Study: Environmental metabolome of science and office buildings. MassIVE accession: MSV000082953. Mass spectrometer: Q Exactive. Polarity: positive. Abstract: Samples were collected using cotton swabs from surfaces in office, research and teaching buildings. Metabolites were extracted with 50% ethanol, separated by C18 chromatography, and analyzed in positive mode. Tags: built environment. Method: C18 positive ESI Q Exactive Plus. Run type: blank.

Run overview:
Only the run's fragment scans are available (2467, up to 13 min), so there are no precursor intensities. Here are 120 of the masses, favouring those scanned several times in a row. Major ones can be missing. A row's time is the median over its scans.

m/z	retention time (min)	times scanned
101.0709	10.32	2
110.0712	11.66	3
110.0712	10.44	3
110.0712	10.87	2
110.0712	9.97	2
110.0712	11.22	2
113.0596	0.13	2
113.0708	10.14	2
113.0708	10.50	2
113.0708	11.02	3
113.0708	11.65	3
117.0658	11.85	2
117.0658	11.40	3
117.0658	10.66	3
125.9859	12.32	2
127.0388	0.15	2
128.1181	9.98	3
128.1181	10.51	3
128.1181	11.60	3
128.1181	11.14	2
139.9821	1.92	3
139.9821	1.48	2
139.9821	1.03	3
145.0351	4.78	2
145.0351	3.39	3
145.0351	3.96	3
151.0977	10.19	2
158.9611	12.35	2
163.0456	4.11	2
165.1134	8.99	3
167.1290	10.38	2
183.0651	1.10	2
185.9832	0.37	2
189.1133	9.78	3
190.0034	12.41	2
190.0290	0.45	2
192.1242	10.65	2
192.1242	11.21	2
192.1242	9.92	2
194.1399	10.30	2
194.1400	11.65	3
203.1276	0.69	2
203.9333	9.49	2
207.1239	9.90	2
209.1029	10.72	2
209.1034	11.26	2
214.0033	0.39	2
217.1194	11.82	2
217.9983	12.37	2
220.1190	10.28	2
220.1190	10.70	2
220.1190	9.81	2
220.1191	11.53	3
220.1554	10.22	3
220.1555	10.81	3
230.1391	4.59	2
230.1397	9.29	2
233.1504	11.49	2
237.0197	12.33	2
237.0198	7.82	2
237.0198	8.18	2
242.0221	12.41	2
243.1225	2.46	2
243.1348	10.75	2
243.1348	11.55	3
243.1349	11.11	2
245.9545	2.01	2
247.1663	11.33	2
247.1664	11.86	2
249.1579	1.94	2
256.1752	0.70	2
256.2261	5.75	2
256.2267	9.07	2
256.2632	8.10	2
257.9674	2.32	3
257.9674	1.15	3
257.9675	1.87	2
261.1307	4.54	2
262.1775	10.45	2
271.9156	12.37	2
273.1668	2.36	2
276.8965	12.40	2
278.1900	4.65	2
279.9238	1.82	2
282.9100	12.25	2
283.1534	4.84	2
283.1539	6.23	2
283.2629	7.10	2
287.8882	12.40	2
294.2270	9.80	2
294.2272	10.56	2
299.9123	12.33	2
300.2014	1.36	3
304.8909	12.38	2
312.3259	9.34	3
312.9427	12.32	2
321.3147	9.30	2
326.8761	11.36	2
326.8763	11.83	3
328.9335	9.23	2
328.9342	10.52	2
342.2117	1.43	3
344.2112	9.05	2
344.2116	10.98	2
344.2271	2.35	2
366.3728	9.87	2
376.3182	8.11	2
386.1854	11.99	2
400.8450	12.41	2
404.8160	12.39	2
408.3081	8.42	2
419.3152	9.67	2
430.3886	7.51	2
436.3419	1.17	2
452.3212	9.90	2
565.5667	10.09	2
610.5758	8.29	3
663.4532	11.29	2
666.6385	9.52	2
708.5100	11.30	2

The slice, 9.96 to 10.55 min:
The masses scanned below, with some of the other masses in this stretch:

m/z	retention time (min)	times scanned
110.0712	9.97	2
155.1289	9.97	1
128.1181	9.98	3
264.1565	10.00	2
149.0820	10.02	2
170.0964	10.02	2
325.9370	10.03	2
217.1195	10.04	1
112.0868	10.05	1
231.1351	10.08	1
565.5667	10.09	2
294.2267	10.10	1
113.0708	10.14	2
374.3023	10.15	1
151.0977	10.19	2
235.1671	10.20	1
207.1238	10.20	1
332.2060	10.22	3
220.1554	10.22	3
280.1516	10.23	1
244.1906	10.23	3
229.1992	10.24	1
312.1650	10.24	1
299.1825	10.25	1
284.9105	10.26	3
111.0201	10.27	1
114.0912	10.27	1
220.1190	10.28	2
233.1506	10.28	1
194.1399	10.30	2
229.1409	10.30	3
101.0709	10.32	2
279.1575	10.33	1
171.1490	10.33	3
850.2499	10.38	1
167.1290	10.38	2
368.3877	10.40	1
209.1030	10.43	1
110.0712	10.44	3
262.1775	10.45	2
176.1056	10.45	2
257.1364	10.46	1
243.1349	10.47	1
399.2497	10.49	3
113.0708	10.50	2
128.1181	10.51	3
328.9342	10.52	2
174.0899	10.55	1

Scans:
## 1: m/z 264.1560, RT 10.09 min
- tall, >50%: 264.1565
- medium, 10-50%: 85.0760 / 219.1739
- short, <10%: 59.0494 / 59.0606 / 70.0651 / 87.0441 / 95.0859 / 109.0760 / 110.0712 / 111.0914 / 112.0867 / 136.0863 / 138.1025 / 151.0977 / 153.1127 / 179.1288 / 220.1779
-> Likely siloxane background ion. A better scan would help confirm this.

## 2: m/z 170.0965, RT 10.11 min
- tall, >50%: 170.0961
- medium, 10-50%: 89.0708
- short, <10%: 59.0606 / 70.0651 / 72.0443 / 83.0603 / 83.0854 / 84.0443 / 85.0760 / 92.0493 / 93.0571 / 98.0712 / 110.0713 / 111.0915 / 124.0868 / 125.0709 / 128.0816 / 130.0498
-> Best ion formula, uncertain: C12H12N+. May be an in-source fragment.

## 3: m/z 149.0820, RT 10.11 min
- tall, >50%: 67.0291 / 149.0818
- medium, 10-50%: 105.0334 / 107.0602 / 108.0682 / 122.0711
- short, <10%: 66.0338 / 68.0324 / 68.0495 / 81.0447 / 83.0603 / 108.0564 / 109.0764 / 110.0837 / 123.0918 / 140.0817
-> Likely formula C7H8N4 ([M+H]+, ion C7H9N4+).
Peaks: m/z 149.0818 precursor; m/z 122.0711 C6H8N3+; m/z 109.0764 C6H9N2+; m/z 108.0682 C6H8N2+•; m/z 108.0564 C5H6N3+; m/z 107.0602 C6H7N2+; m/z 68.0495 C4H6N+; m/z 67.0291 C3H3N2+; m/z 66.0338 C4H4N+
Chance of each structure for C7H8N4 [M+H]+: (4,6-Dimethylpyrimidin-2-yl)cyanamide, Cc1cc(C)nc(NC#N)n1, p=0.09; (2,6-dimethylpyrimidin-4-yl)cyanamide, Cc1cc(NC#N)nc(C)n1, p=0.09; 5,7-dimethyl-[1,2,4]triazolo[1,5-a]pyrimidine, Cc1cc(C)n2ncnc2n1, p=0.06; something else, p=0.76

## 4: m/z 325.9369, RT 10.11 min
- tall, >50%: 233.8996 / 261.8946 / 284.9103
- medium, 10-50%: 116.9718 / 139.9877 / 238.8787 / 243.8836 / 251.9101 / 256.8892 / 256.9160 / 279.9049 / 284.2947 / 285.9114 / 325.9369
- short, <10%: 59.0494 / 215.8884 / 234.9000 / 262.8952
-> Likely inorganic or metal-containing ion.

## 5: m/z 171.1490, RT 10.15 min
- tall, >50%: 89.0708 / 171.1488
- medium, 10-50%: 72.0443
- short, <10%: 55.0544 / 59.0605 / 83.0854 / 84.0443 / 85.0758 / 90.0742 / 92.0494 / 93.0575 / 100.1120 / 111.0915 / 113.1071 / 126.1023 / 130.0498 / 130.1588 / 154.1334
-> Likely formula C9H18N2O ([M+H]+, ion C9H19N2O+).
Peaks: m/z 171.1488 precursor; m/z 89.0708 C3H9N2O+; m/z 84.0443 C4H6NO+; m/z 83.0854 C6H11+; m/z 72.0443 C3H6NO+
Chance of each structure for C9H18N2O [M+H]+: 3-Cyclohexyl-1,1-dimethylurea, CN(C)C(=O)NC1CCCCC1, p=0.25; something else, p=0.75

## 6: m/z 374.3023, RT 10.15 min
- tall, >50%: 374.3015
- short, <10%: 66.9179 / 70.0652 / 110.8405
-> Ion formula C22H41NNaO2+; adduct and structure open. Another ion of the same compound would help confirm this.

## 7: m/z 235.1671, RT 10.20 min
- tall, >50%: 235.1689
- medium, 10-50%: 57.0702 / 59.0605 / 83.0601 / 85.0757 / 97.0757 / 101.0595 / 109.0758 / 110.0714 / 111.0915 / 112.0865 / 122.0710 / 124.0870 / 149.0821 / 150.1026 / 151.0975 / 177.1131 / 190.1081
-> Precursor loses C2H7N to 190.1081. Tentative formulas, best first: C11H19N6+, score 0.58. If C11H19N6+: assigned product ions: 190.1081 C9H12N5+, 151.0975 C7H11N4+, 150.1026 C8H12N3+, 149.0821 C7H9N4+, 124.0870 C6H10N3+, 122.0710 C6H8N3+, 112.0865 C5H10N3+, 111.0915 C6H11N2+, 110.0714 C5H8N3+, 109.0758 C6H9N2+, 97.0757 C5H9N2+, 85.0757 C4H9N2+, 83.0601 C4H7N2+, 59.0605 C2H7N2+, 57.0702 C4H9+. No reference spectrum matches.

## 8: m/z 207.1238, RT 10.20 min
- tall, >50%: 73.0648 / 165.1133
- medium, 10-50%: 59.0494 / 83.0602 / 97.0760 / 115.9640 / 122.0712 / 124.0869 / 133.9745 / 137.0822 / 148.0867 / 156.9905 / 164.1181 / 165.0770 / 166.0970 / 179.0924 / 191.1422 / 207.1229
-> Best ion formula, uncertain: C10H15N4O+.
Peaks: m/z 207.1229 precursor; m/z 179.0924 C8H11N4O+; m/z 166.0970 C8H12N3O+; m/z 165.1133 C8H13N4+; m/z 165.0770 C7H9N4O+; m/z 164.1181 C9H14N3+; m/z 148.0867 C8H10N3+; m/z 137.0822 C6H9N4+; m/z 124.0869 C6H10N3+; m/z 122.0712 C6H8N3+; m/z 97.0760 C5H9N2+; m/z 83.0602 C4H7N2+; m/z 73.0648 C4H9O+; m/z 59.0494 C3H7O+

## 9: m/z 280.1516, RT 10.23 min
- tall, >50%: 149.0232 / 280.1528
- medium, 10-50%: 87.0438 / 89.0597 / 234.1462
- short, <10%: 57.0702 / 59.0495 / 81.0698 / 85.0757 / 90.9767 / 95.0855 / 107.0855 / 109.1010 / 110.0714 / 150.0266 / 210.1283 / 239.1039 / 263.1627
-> Precursor loses CH2O2 to 234.1462. Low-mass fragments fit 110.0714 C5H8N3+, 109.1010 C8H13+, 107.0855 C8H11+, 95.0855 C7H11+, 89.0597 C4H9O2+, 87.0438 C4H7O2+, 85.0757 C4H9N2+, 81.0698 C6H9+, 59.0495 C3H7O+, 57.0702 C4H9+. Commonly read as 89.0597 (polyethylene glycol unit), though other structures fit. Tentative formulas, best first: C13H23NNaO4+, score 0.14. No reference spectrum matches.

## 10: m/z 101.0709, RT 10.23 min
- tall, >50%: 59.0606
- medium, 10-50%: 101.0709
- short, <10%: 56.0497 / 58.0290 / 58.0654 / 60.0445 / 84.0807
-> Likely formula C4H8N2O ([M+H]+, ion C4H9N2O+).
Peaks: m/z 101.0709 precursor; m/z 60.0445 C2H6NO+; m/z 59.0606 C2H7N2+; m/z 58.0654 C3H8N+; m/z 56.0497 C3H6N+

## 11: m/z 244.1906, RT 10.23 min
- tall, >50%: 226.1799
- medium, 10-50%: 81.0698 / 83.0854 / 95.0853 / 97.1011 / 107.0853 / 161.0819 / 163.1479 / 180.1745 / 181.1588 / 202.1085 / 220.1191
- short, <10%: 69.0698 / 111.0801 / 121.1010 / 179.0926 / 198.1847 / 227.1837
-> Likely formula C13H25NO3 ([M+H]+, ion C13H26NO3+).
Peaks: m/z 226.1799 C13H24NO2+; m/z 198.1847 C12H24NO+; m/z 181.1588 C12H21O+; m/z 180.1745 C12H22N+; m/z 163.1479 C12H19+; m/z 121.1010 C9H13+; m/z 111.0801 C7H11O+; m/z 107.0853 C8H11+; m/z 97.1011 C7H13+; m/z 95.0853 C7H11+; m/z 83.0854 C6H11+; m/z 81.0698 C6H9+; m/z 69.0698 C5H9+
Chance of each structure for C13H25NO3 [M+H]+: 13-amino-13-oxotridecanoic acid, NC(=O)CCCCCCCCCCCC(=O)O (in silico), p=0.13; 12-formamidododecanoic acid, O=CNCCCCCCCCCCCC(=O)O, p=0.03; something else, p=0.84

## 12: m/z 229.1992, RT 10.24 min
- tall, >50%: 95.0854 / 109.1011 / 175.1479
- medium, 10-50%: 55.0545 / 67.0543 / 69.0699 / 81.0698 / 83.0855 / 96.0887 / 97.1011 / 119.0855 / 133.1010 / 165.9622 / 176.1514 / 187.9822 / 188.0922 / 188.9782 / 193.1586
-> Best ion formula, uncertain: C13H26NO2+. What was isolated is the M+1 isotope of that ion.

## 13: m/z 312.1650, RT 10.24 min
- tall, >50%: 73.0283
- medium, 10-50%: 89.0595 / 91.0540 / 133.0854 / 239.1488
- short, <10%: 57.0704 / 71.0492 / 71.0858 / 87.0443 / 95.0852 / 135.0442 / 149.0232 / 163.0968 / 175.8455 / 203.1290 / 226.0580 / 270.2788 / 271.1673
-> Tentative formulas, best first: C12H26NO8+, score 0.90. The first would be C12H22O8 as [M+NH4]+. If C12H26NO8+: fragment formulas: 239.1488 C10H23O6+, 163.0968 C7H15O4+, 149.0232 C8H5O3+, 135.0442 C8H7O2+, 133.0854 C6H13O3+, 95.0852 C7H11+, 91.0540 C7H7+, 89.0595 C4H9O2+, 87.0443 C4H7O2+, 73.0283 C3H5O2+, 71.0858 C5H11+, 71.0492 C4H7O+, 57.0704 C4H9+. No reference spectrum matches.

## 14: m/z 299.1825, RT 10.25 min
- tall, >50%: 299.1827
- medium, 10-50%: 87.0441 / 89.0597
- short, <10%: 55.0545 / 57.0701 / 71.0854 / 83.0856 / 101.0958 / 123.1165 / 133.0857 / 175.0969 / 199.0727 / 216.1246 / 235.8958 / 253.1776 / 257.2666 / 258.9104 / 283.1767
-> Likely formula C14H28O5 ([M+Na]+, ion C14H28NaO5+). Another ion of the same compound would help confirm this.
Peaks: m/z 299.1827 precursor; m/z 253.1776 C13H26NaO3+; m/z 175.0969 C8H15O4+; m/z 133.0857 C6H13O3+; m/z 123.1165 C9H15+; m/z 101.0958 C6H13O+; m/z 89.0597 C4H9O2+; m/z 87.0441 C4H7O2+; m/z 83.0856 C6H11+; m/z 71.0854 C5H11+; m/z 57.0701 C4H9+; m/z 55.0545 C4H7+

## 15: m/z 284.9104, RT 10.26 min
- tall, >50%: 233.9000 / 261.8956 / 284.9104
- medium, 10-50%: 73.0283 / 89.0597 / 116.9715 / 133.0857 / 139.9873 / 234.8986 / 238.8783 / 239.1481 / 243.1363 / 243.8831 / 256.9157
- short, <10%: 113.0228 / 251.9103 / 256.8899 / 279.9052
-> Likely inorganic or metal-containing ion.

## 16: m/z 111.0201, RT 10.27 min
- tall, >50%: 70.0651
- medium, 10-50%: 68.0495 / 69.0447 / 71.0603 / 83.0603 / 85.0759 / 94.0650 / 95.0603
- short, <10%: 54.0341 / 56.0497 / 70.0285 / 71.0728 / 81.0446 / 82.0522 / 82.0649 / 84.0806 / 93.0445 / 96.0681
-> Formula: undetermined. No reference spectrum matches.

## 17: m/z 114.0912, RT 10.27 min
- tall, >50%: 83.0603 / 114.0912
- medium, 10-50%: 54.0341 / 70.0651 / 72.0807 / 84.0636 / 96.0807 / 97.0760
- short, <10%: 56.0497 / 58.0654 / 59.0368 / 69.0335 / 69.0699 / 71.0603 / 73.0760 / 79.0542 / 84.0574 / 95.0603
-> Likely formula C6H11NO ([M+H]+, ion C6H12NO+).

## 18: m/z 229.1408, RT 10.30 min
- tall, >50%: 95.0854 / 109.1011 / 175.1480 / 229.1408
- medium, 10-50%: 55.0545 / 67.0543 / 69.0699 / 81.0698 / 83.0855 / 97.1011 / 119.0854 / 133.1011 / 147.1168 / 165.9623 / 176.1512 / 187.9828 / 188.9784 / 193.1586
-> Formula: undetermined. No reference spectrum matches.

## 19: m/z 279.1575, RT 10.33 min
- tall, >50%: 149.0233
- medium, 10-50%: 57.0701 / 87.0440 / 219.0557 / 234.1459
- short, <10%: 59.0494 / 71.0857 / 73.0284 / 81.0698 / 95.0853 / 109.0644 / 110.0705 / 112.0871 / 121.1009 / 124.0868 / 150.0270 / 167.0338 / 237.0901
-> Likely Dibutyl phthalate, CCCCOC(=O)c1ccccc1C(=O)OCCCC or a close isomer (C16H22O4, [M+H]+). Likely class: Benzene and substituted derivatives.
Peaks: m/z 167.0338 C8H7O4+; m/z 149.0233 C8H5O3+; m/z 87.0440 C4H7O2+; m/z 59.0494 C3H7O+; m/z 57.0701 C4H9+

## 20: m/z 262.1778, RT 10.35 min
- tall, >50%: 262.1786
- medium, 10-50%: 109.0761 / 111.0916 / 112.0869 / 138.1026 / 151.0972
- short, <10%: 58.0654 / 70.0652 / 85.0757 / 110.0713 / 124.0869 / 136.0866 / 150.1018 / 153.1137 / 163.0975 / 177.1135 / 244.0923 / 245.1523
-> Best ion formula, uncertain: C14H25NNaO2+. Another ion of the same compound would help confirm this.

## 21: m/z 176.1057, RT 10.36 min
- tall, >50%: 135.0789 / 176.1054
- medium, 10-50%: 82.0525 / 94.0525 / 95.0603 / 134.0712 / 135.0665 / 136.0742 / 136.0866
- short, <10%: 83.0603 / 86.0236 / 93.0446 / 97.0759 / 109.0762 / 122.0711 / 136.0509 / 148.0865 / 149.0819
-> Low-mass fragments fit 149.0819 C7H9N4+, 148.0865 C8H10N3+, 136.0866 C7H10N3+, 135.0665 C6H7N4+, 134.0712 C7H8N3+, 122.0711 C6H8N3+, 109.0762 C6H9N2+. Formula: undetermined. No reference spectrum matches.

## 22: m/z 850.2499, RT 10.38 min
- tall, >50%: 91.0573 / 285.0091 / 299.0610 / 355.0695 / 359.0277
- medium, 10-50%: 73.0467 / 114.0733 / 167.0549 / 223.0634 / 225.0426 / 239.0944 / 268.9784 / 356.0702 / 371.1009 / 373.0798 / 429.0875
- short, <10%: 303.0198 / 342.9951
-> Likely siloxane background ion.

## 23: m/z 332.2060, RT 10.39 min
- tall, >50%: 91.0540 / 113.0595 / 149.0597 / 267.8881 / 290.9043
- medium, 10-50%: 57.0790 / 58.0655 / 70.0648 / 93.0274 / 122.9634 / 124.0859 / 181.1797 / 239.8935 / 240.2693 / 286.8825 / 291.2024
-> Best ion formula, uncertain: C16H30NO6+. The call may need more than this one scan.

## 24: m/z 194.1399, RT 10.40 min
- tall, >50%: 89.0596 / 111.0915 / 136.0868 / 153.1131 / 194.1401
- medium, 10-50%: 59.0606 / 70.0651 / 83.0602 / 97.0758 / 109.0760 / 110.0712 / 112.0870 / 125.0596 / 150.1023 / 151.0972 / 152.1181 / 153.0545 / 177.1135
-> Best ion formula, uncertain: C9H16N5+.
Peaks: m/z 194.1401 precursor; m/z 153.1131 C7H13N4+; m/z 152.1181 C8H14N3+; m/z 151.0972 C7H11N4+; m/z 150.1023 C8H12N3+; m/z 136.0868 C7H10N3+; m/z 112.0870 C5H10N3+; m/z 111.0915 C6H11N2+; m/z 110.0712 C5H8N3+; m/z 109.0760 C6H9N2+; m/z 97.0758 C5H9N2+; m/z 83.0602 C4H7N2+; m/z 70.0651 C4H8N+; m/z 59.0606 C2H7N2+

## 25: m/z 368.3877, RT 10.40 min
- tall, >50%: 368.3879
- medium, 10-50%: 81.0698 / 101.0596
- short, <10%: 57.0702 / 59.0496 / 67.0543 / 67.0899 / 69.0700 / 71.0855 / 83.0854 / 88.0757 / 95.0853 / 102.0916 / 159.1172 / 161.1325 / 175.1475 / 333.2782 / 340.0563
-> Best ion formula, uncertain: C24H50NO+. The call may need more than this one scan.
Peaks: m/z 368.3879 precursor; m/z 102.0916 C5H12NO+; m/z 95.0853 C7H11+; m/z 88.0757 C4H10NO+; m/z 83.0854 C6H11+; m/z 81.0698 C6H9+; m/z 71.0855 C5H11+; m/z 69.0700 C5H9+; m/z 67.0543 C5H7+; m/z 59.0496 C3H7O+; m/z 57.0702 C4H9+
Chance of each structure for C24H49NO [M+H]+: tetracosanamide, CCCCCCCCCCCCCCCCCCCCCCCC(N)=O, p=0.22; something else, p=0.78

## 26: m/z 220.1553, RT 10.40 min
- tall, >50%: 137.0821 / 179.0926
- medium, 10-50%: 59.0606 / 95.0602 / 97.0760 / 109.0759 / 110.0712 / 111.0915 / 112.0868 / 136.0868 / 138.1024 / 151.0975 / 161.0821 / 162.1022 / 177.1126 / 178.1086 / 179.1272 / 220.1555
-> Best ion formula, uncertain: C11H18N5+.
Peaks: m/z 220.1555 precursor; m/z 178.1086 C8H12N5+; m/z 162.1022 C9H12N3+; m/z 161.0821 C8H9N4+; m/z 151.0975 C7H11N4+; m/z 138.1024 C7H12N3+; m/z 137.0821 C6H9N4+; m/z 136.0868 C7H10N3+; m/z 112.0868 C5H10N3+; m/z 111.0915 C6H11N2+; m/z 110.0712 C5H8N3+; m/z 109.0759 C6H9N2+; m/z 97.0760 C5H9N2+; m/z 95.0602 C5H7N2+; m/z 59.0606 C2H7N2+

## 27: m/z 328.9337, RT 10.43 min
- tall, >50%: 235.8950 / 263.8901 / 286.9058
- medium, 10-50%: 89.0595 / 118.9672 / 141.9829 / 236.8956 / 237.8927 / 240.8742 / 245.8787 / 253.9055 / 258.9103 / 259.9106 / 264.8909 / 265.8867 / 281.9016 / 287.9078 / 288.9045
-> Likely inorganic or metal-containing ion.

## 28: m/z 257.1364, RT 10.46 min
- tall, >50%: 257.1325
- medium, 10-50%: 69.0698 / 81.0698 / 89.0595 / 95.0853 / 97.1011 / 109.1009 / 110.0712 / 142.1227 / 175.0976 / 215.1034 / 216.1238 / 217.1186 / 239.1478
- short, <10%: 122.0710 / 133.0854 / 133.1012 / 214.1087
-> Low-mass fragments fit 133.1012 C10H13+, 133.0854 C6H13O3+, 122.0710 C6H8N3+, 110.0712 C5H8N3+, 109.1009 C8H13+, 97.1011 C7H13+, 95.0853 C7H11+, 89.0595 C4H9O2+, 81.0698 C6H9+, 69.0698 C5H9+. Commonly read as 133.0854 (polyethylene glycol unit), 110.0712 (histidine immonium), 89.0595 (polyethylene glycol unit), though other structures fit. Formula: undetermined. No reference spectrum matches.

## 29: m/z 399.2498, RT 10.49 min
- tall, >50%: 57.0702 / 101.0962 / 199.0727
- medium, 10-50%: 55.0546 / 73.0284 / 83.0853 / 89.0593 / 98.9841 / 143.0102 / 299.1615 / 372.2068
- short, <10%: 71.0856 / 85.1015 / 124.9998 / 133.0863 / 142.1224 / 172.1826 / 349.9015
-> [M+H]+ of C18H39O7P, probably Tri(butoxyethyl)phosphate, CCCCOCCOP(=O)(OCCOCCCC)OCCOCCCC. Likely class: Organic phosphoric acids and derivatives.
Peaks: m/z 299.1615 C12H28O6P+; m/z 199.0727 C6H16O5P+; m/z 143.0102 C2H8O5P+; m/z 133.0863 C6H13O3+; m/z 124.9998 C2H6O4P+; m/z 101.0962 C6H13O+; m/z 98.9841 H4O4P+; m/z 89.0593 C4H9O2+; m/z 85.1015 C6H13+; m/z 83.0853 C6H11+; m/z 73.0284 C3H5O2+; m/z 71.0856 C5H11+; m/z 57.0702 C4H9+; m/z 55.0546 C4H7+
Chance of each structure for C18H39O7P [M+H]+: Tri(butoxyethyl)phosphate, CCCCOCCOP(=O)(OCCOCCCC)OCCOCCCC, p=0.78; something else, p=0.22

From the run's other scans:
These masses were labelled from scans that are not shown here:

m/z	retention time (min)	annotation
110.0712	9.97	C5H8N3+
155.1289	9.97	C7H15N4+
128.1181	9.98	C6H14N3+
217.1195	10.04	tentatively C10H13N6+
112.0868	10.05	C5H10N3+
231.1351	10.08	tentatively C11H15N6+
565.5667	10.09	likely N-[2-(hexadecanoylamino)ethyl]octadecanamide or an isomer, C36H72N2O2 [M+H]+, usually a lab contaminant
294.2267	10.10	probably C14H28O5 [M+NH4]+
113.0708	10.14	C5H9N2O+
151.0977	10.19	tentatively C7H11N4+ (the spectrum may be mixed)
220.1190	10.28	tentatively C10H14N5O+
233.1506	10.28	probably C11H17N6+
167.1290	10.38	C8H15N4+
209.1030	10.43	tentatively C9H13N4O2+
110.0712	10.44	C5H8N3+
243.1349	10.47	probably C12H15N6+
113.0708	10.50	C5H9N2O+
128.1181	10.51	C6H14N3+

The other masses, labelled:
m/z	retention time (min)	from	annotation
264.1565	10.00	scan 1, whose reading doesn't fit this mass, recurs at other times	no label (perhaps background, or a peak's tail)
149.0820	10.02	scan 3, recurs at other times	probably C7H8N4 [M+H]+ (perhaps background, or a peak's tail)
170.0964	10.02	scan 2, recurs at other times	tentatively C12H12N+ (perhaps background, or a peak's tail)
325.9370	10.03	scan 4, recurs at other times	probably an inorganic or metal-containing ion (perhaps background, or a peak's tail)
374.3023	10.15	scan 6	probably C22H41NNaO2+
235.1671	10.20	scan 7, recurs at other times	no label (perhaps background, or a peak's tail)
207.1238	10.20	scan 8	tentatively C10H15N4O+
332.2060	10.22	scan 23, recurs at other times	tentatively C16H30NO6+ (perhaps background, or a peak's tail)
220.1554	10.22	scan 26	tentatively C11H18N5+
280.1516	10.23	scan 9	no label
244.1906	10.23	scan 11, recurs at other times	probably C13H25NO3 [M+H]+ (perhaps background, or a peak's tail)
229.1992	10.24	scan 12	perhaps an isotope peak of C13H26NO2+
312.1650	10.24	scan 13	no label
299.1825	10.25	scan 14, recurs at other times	probably C14H28O5 [M+Na]+ (perhaps background, or a peak's tail)
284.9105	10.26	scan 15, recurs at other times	probably an inorganic or metal-containing ion (perhaps background, or a peak's tail)
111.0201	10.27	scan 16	no label
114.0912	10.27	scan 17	probably C6H11NO [M+H]+
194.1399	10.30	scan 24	tentatively C9H16N5+
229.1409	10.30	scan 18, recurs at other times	no label (perhaps background, or a peak's tail)
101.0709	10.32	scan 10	probably C4H8N2O [M+H]+
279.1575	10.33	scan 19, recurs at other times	likely Dibutyl phthalate or an isomer, C16H22O4 [M+H]+, usually a lab contaminant (perhaps background, or a peak's tail)
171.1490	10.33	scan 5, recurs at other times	probably C9H18N2O [M+H]+ (perhaps background, or a peak's tail)
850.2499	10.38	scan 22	probably a siloxane background ion
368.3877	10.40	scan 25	tentatively C24H50NO+
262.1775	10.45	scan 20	tentatively C14H25NNaO2+
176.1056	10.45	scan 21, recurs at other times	no label (perhaps background, or a peak's tail)
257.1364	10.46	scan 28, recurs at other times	no label (perhaps background, or a peak's tail)
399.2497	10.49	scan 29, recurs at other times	likely Tri(butoxyethyl)phosphate, C18H39O7P [M+H]+, usually a lab contaminant (perhaps background, or a peak's tail)
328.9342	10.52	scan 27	probably an inorganic or metal-containing ion
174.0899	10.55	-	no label